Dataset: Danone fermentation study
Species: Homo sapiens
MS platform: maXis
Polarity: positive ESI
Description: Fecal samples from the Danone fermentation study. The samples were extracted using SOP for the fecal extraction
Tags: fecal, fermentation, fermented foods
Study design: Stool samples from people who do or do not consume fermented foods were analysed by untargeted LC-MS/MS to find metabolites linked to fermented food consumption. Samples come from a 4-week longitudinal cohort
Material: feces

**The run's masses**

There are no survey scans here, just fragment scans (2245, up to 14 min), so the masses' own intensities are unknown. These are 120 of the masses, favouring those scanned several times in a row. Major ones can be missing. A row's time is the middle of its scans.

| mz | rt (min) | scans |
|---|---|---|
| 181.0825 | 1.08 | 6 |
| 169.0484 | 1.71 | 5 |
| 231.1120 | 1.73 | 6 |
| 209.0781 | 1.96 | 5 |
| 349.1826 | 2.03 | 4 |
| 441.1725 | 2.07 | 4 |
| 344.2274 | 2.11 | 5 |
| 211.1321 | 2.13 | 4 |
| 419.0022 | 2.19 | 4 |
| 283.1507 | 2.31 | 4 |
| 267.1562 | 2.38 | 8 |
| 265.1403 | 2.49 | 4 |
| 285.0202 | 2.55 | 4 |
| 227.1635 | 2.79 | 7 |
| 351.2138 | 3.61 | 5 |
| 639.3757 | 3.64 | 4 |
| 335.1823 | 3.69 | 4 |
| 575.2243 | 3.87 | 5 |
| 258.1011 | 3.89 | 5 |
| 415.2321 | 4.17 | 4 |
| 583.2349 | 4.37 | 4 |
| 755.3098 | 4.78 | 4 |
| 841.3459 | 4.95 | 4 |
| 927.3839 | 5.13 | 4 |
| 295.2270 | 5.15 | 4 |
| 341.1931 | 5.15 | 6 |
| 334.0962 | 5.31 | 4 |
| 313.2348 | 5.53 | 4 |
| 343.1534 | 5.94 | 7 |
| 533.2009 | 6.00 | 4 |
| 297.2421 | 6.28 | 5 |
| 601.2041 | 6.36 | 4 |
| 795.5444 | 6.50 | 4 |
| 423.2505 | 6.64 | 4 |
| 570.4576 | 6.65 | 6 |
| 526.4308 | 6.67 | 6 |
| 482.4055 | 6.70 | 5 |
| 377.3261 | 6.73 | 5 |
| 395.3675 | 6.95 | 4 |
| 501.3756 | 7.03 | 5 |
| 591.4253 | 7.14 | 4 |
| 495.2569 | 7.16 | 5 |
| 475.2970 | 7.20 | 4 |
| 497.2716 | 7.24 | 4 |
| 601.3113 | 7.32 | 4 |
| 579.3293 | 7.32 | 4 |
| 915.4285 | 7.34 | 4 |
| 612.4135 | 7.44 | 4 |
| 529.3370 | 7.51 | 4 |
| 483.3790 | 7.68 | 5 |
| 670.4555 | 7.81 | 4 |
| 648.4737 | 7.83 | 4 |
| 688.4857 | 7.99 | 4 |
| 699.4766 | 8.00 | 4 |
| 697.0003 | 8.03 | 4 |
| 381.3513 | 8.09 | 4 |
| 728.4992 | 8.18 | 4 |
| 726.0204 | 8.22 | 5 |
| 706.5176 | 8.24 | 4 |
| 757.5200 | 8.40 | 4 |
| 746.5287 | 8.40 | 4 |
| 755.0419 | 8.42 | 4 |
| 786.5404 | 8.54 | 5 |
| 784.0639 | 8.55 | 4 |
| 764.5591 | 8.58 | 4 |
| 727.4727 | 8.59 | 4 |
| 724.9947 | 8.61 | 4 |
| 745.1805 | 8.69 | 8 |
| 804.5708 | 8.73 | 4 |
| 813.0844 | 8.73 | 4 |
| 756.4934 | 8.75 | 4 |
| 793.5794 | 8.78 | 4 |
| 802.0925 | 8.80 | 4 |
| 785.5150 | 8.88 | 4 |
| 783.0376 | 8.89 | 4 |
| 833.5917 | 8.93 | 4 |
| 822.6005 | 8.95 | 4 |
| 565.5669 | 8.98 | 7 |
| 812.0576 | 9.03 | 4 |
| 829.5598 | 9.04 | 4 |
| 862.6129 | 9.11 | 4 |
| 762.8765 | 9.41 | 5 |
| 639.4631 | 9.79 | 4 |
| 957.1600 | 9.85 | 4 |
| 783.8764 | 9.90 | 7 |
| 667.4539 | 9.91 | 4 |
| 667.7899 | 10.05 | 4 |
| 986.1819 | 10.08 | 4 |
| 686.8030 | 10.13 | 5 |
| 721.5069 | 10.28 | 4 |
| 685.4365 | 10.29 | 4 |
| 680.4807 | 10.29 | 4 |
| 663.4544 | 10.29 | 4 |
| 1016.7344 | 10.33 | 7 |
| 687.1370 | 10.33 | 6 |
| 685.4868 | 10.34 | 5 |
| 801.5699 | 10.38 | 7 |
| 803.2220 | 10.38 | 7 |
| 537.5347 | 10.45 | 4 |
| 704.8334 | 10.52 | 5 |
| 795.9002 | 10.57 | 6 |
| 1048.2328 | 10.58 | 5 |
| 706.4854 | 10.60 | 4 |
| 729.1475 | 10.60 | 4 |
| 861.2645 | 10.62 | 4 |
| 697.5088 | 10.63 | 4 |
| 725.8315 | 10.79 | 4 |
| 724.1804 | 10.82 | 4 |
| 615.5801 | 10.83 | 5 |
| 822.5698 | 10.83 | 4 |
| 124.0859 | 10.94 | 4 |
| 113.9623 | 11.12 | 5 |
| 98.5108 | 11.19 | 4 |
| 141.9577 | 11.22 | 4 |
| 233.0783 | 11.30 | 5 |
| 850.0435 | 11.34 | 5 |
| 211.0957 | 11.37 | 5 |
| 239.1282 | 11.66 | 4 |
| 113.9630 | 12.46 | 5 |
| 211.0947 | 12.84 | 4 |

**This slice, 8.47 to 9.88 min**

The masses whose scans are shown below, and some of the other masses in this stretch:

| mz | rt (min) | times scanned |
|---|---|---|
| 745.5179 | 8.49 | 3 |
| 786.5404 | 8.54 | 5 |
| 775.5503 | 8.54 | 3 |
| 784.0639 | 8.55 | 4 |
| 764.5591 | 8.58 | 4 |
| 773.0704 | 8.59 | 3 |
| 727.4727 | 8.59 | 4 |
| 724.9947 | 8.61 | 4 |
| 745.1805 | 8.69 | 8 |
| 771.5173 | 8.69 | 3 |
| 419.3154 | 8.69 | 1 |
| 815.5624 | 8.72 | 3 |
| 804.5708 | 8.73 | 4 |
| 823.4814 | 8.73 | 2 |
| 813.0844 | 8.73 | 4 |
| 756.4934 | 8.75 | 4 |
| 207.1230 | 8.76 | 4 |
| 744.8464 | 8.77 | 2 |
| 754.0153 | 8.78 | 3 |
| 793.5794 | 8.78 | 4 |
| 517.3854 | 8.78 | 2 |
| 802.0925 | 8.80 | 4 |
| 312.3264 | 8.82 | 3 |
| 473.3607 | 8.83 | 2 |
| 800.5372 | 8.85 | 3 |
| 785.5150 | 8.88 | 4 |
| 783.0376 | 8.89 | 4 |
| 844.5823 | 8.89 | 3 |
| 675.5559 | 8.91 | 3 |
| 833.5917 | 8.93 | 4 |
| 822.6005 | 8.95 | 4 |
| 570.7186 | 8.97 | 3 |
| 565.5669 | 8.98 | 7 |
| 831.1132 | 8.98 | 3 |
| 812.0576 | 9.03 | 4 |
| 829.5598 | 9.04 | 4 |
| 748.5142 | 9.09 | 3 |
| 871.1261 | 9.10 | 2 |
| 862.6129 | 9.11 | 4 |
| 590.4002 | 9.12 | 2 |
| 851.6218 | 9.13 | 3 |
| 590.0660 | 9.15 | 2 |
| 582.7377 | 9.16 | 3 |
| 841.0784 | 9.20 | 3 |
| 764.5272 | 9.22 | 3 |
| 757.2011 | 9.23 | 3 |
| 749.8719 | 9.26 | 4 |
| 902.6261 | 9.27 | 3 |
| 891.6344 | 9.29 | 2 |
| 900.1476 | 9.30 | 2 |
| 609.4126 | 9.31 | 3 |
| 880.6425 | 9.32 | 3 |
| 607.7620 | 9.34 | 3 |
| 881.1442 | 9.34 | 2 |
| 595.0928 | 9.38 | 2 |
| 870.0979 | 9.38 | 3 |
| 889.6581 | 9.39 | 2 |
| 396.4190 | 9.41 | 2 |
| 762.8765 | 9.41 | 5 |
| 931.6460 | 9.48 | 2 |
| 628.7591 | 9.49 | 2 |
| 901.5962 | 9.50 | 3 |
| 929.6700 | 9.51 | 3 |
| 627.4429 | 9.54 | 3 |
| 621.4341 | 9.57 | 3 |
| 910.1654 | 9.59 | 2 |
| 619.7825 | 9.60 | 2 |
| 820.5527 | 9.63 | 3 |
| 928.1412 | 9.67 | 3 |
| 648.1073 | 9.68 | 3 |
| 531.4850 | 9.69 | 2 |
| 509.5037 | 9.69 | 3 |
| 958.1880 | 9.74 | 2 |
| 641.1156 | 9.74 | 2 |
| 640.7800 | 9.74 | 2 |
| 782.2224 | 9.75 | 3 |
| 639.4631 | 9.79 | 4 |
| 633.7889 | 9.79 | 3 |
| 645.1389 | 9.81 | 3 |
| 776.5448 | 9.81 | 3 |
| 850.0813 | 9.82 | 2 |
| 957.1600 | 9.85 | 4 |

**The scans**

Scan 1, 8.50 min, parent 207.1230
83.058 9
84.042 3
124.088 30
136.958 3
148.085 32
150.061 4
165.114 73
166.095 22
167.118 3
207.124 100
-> Tentative composition C10H15N4O+. This scan alone may not settle the call.
Fragment ions: 207.124 C10H15N4O+ precursor | 165.114 C8H13N4+

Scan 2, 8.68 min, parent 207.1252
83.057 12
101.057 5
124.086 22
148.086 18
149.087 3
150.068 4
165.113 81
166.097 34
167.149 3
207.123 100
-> Tentative composition C10H15N4O+. This scan alone may not settle the call.
Fragment ions: 207.123 C10H15N4O+ precursor | 166.097 C8H12N3O+ | 165.113 C8H13N4+ | 148.086 C8H10N3+

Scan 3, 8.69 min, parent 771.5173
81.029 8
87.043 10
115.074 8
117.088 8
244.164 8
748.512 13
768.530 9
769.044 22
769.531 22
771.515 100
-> Small ions: 87.043 C4H7O2+. Formula: undetermined. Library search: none.

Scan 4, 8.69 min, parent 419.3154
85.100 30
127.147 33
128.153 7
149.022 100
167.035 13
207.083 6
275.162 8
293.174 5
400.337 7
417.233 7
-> C26H43O4+; most likely C26H42O4 as [M+H]+. No structure assigned. Class: Benzene and substituted derivatives. This scan alone may not settle the call.
Structure candidates for C26H42O4 [M+H]+, most likely first: Diisononyl phthalate, CC(C)CCCCCCOC(=O)c1ccccc1C(=O)OCCCCCCC(C)C (0.23) | bis(4,5-dimethylheptyl) benzene-1,2-dicarboxylate, CCC(C)C(C)CCCOC(=O)c1ccccc1C(=O)OCCCC(C)C(C)CC (0.04) | CCCC(C)(C)CCCOC(=O)c1ccccc1C(=O)OCCCC(C)CC(C)C (0.03) | Bis(3,5,5-trimethylhexyl) phthalate, CC(CCOC(=O)c1ccccc1C(=O)OCCC(C)CC(C)(C)C)CC(C)(C)C (0.03) | something else (0.67)
Fragment ions: 293.174 C17H25O4+ | 149.022 C8H5O3+ | 85.100 C6H13+

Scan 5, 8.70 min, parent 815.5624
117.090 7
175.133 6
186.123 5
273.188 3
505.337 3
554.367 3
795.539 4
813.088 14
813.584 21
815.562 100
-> Tentative composition C42H82NNaO10P+. The selected precursor is its M+1 isotope peak.

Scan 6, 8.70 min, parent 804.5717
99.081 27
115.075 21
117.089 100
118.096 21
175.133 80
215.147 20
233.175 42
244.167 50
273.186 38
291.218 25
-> Small ions: 99.081 C6H11O+. Formula: undetermined. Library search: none.

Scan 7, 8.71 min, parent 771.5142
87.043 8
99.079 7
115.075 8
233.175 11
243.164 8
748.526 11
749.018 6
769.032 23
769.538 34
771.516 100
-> Small ions: 87.043 C4H7O2+. Formula: undetermined. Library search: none.

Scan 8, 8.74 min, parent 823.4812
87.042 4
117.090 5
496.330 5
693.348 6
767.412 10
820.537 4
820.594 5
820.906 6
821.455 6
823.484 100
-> Tentative composition C42H72NaO14+. This scan alone may not settle the call.

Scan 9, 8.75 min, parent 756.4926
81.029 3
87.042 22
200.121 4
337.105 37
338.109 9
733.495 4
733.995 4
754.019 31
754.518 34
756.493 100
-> Tentative composition C40H70NO12+. This scan alone may not settle the call.

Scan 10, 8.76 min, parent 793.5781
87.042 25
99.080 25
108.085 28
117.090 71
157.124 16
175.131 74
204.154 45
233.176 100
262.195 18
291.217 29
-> Small ions: 99.080 C6H11O+. Formula: undetermined. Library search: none.

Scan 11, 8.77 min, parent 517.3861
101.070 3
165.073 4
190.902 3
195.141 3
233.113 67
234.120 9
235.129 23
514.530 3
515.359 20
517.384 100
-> Tentative composition C30H54NaO5+. Another ion of the same compound would help confirm this.

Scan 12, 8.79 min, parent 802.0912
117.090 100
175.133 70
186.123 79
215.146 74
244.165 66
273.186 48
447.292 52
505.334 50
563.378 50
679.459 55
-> Formula: undetermined. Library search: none.

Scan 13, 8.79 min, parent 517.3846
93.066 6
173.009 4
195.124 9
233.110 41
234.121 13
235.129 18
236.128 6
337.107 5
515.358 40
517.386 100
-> Tentative composition C30H54NaO5+. This scan alone may not settle the call.

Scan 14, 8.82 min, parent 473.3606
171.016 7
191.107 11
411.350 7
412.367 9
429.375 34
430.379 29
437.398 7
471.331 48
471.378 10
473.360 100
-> Tentative composition C30H49O4+. This scan alone may not settle the call.

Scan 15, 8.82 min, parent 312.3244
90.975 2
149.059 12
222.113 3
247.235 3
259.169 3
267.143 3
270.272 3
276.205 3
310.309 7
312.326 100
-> Tentative composition C20H42NO+. This scan alone may not settle the call.

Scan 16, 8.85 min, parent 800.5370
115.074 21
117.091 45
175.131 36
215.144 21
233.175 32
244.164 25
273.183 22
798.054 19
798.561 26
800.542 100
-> Formula: undetermined. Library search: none.

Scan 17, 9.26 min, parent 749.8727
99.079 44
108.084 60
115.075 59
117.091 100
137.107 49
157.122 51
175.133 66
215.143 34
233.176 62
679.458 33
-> Small ions: 157.122 C9H17O2+, 137.107 C8H13N2+. Formula: undetermined. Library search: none.

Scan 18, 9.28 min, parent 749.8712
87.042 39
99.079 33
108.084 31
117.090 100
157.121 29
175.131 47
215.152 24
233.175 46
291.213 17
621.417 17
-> Formula: undetermined. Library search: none.

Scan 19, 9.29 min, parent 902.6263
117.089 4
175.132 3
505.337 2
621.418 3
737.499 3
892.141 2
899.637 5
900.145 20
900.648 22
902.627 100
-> Formula: undetermined. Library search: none.

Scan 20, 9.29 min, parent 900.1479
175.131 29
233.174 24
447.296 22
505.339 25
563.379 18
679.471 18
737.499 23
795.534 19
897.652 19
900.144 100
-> Formula: undetermined. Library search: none.

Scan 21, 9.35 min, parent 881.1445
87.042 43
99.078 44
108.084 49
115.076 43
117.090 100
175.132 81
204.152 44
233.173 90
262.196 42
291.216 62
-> Small ions: 115.076 C6H11O2+. Formula: undetermined. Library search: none.

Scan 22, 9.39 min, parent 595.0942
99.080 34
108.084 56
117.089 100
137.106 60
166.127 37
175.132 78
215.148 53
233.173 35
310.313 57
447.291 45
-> Formula: undetermined. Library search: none.

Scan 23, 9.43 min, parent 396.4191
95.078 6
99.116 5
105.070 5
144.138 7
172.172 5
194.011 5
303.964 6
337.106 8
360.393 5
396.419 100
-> Tentative composition C26H54NO+. This scan alone may not settle the call.

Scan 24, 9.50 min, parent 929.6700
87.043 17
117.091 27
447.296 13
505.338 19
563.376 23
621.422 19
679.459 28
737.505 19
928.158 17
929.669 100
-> Formula: undetermined. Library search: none.

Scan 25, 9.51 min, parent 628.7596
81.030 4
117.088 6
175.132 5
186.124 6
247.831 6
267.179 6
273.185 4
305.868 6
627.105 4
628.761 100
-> Reads as inorganic or metal-containing ion. This scan alone may not settle the call.

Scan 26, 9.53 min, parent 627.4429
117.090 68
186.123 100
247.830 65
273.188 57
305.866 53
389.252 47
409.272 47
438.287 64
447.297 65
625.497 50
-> Formula: undetermined. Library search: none.

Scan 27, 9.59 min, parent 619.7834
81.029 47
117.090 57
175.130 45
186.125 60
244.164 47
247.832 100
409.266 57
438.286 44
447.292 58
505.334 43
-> Formula: undetermined. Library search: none.

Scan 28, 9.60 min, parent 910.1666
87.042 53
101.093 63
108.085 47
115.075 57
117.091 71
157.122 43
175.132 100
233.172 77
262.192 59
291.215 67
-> Small ions: 157.122 C9H17O2+, 117.091 C6H13O2+. Formula: undetermined. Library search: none.

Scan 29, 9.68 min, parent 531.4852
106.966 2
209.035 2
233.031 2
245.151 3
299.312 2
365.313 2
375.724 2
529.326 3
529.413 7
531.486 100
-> The ion is C32H64N2NaO2+. Another ion of the same compound would help confirm this.

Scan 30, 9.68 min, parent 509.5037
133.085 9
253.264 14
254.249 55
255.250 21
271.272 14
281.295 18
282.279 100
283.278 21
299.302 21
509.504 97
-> [M+H]+ of C32H64N2O2; a weak lead is N-[2-(tetradecanoylamino)ethyl]hexadecanamide, CCCCCCCCCCCCCCCC(=O)NCCNC(=O)CCCCCCCCCCCCC or something close to it. This scan alone may not settle the call.
Fragment ions: 509.504 C32H65N2O2+ precursor | 282.279 C18H36NO+ | 281.295 C18H37N2+ | 254.249 C16H32NO+ | 253.264 C16H33N2+

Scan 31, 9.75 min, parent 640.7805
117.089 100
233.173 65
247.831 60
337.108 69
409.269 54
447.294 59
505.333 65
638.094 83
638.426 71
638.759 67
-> Formula: undetermined. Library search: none.

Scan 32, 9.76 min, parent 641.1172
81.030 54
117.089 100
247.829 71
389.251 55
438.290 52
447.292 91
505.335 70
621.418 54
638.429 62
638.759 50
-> Tentative composition C30H25O16+. This scan alone may not settle the call. Some main peaks are unassigned, so the spectrum may be mixed.

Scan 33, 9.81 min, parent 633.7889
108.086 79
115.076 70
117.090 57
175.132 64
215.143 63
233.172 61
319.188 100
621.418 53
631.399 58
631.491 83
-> Small ions: 115.076 C6H11O2+. Formula: undetermined. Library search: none.

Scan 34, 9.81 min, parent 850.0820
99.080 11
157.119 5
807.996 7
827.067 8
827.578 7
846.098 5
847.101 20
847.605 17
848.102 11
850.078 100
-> Small ions: 99.080 C6H11O+. Formula: undetermined. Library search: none.

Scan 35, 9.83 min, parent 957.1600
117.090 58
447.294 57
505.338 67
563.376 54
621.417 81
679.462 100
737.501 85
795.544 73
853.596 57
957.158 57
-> Formula: undetermined. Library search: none.

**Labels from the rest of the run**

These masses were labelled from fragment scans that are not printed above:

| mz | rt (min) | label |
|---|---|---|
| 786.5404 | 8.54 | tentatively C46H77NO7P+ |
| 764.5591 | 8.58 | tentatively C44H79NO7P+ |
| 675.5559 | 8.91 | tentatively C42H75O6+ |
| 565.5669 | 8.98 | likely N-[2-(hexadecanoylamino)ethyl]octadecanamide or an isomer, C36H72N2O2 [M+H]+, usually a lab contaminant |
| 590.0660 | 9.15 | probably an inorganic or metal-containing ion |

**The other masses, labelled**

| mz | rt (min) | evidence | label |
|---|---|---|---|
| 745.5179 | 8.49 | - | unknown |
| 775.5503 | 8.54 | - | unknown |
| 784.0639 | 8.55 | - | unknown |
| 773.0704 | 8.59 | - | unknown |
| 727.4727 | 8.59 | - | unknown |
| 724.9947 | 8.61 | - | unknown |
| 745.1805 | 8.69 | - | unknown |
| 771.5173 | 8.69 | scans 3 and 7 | unknown |
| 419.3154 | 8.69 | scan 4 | probably C26H42O4 [M+H]+ |
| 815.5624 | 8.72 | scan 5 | perhaps an isotope peak of C42H82NNaO10P+ |
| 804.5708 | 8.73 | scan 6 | unknown |
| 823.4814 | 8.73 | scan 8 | tentatively C42H72NaO14+ |
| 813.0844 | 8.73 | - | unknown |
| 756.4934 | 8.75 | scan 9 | tentatively C40H70NO12+ |
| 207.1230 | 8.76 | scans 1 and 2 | tentatively C10H15N4O+ |
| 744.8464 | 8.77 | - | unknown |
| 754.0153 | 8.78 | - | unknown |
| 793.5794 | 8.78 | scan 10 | unknown |
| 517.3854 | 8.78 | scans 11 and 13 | tentatively C30H54NaO5+ |
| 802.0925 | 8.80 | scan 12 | unknown |
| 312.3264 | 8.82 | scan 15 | tentatively C20H42NO+ |
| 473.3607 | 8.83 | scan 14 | tentatively C30H49O4+ |
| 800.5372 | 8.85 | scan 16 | unknown |
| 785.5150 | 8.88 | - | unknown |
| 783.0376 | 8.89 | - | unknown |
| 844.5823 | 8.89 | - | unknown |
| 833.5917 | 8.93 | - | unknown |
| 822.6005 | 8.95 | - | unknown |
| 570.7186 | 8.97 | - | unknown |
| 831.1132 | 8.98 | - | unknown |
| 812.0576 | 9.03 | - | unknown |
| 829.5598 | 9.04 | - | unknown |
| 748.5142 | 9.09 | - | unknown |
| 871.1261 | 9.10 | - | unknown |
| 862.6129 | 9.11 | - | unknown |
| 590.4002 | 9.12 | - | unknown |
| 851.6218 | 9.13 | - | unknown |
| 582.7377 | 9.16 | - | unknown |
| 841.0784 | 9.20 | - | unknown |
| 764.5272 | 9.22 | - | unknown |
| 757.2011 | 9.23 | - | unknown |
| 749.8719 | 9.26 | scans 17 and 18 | unknown |
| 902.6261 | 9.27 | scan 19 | unknown |
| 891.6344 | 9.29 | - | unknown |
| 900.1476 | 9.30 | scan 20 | unknown |
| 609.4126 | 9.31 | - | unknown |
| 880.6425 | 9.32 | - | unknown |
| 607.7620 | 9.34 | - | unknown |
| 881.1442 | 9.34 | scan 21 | unknown |
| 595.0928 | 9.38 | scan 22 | unknown |
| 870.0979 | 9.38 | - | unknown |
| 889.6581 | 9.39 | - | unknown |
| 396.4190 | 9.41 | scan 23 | tentatively C26H54NO+ |
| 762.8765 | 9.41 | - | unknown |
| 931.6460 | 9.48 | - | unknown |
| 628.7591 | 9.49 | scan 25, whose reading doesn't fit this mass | unknown |
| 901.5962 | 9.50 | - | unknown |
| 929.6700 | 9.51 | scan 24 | unknown |
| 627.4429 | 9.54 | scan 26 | unknown |
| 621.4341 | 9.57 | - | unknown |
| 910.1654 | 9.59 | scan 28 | unknown |
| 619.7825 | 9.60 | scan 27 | unknown |
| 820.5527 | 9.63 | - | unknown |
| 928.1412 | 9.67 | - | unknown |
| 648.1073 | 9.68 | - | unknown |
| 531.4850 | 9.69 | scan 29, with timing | probably [M+Na]+ of the molecule that gives 509.5037 (C32H64N2O2), usually a lab contaminant |
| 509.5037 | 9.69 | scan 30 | tentatively N-[2-(tetradecanoylamino)ethyl]hexadecanamide or an isomer, C32H64N2O2 [M+H]+, usually a lab contaminant |
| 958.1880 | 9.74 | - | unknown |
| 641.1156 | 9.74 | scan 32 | tentatively C30H25O16+ (the spectrum may be mixed) |
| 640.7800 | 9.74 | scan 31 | unknown |
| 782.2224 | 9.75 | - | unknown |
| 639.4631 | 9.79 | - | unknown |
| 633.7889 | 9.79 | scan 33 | unknown |
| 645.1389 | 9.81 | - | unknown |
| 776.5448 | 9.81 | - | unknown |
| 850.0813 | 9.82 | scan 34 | unknown |
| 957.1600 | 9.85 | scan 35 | unknown |

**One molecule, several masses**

- At 9.69 min, 2 masses probably come from one molecule, tentatively N-[2-(tetradecanoylamino)ethyl]hexadecanamide or an isomer (C32H64N2O2), usually a lab contaminant: 509.5037 [M+H]+ and 531.4850 [M+Na]+.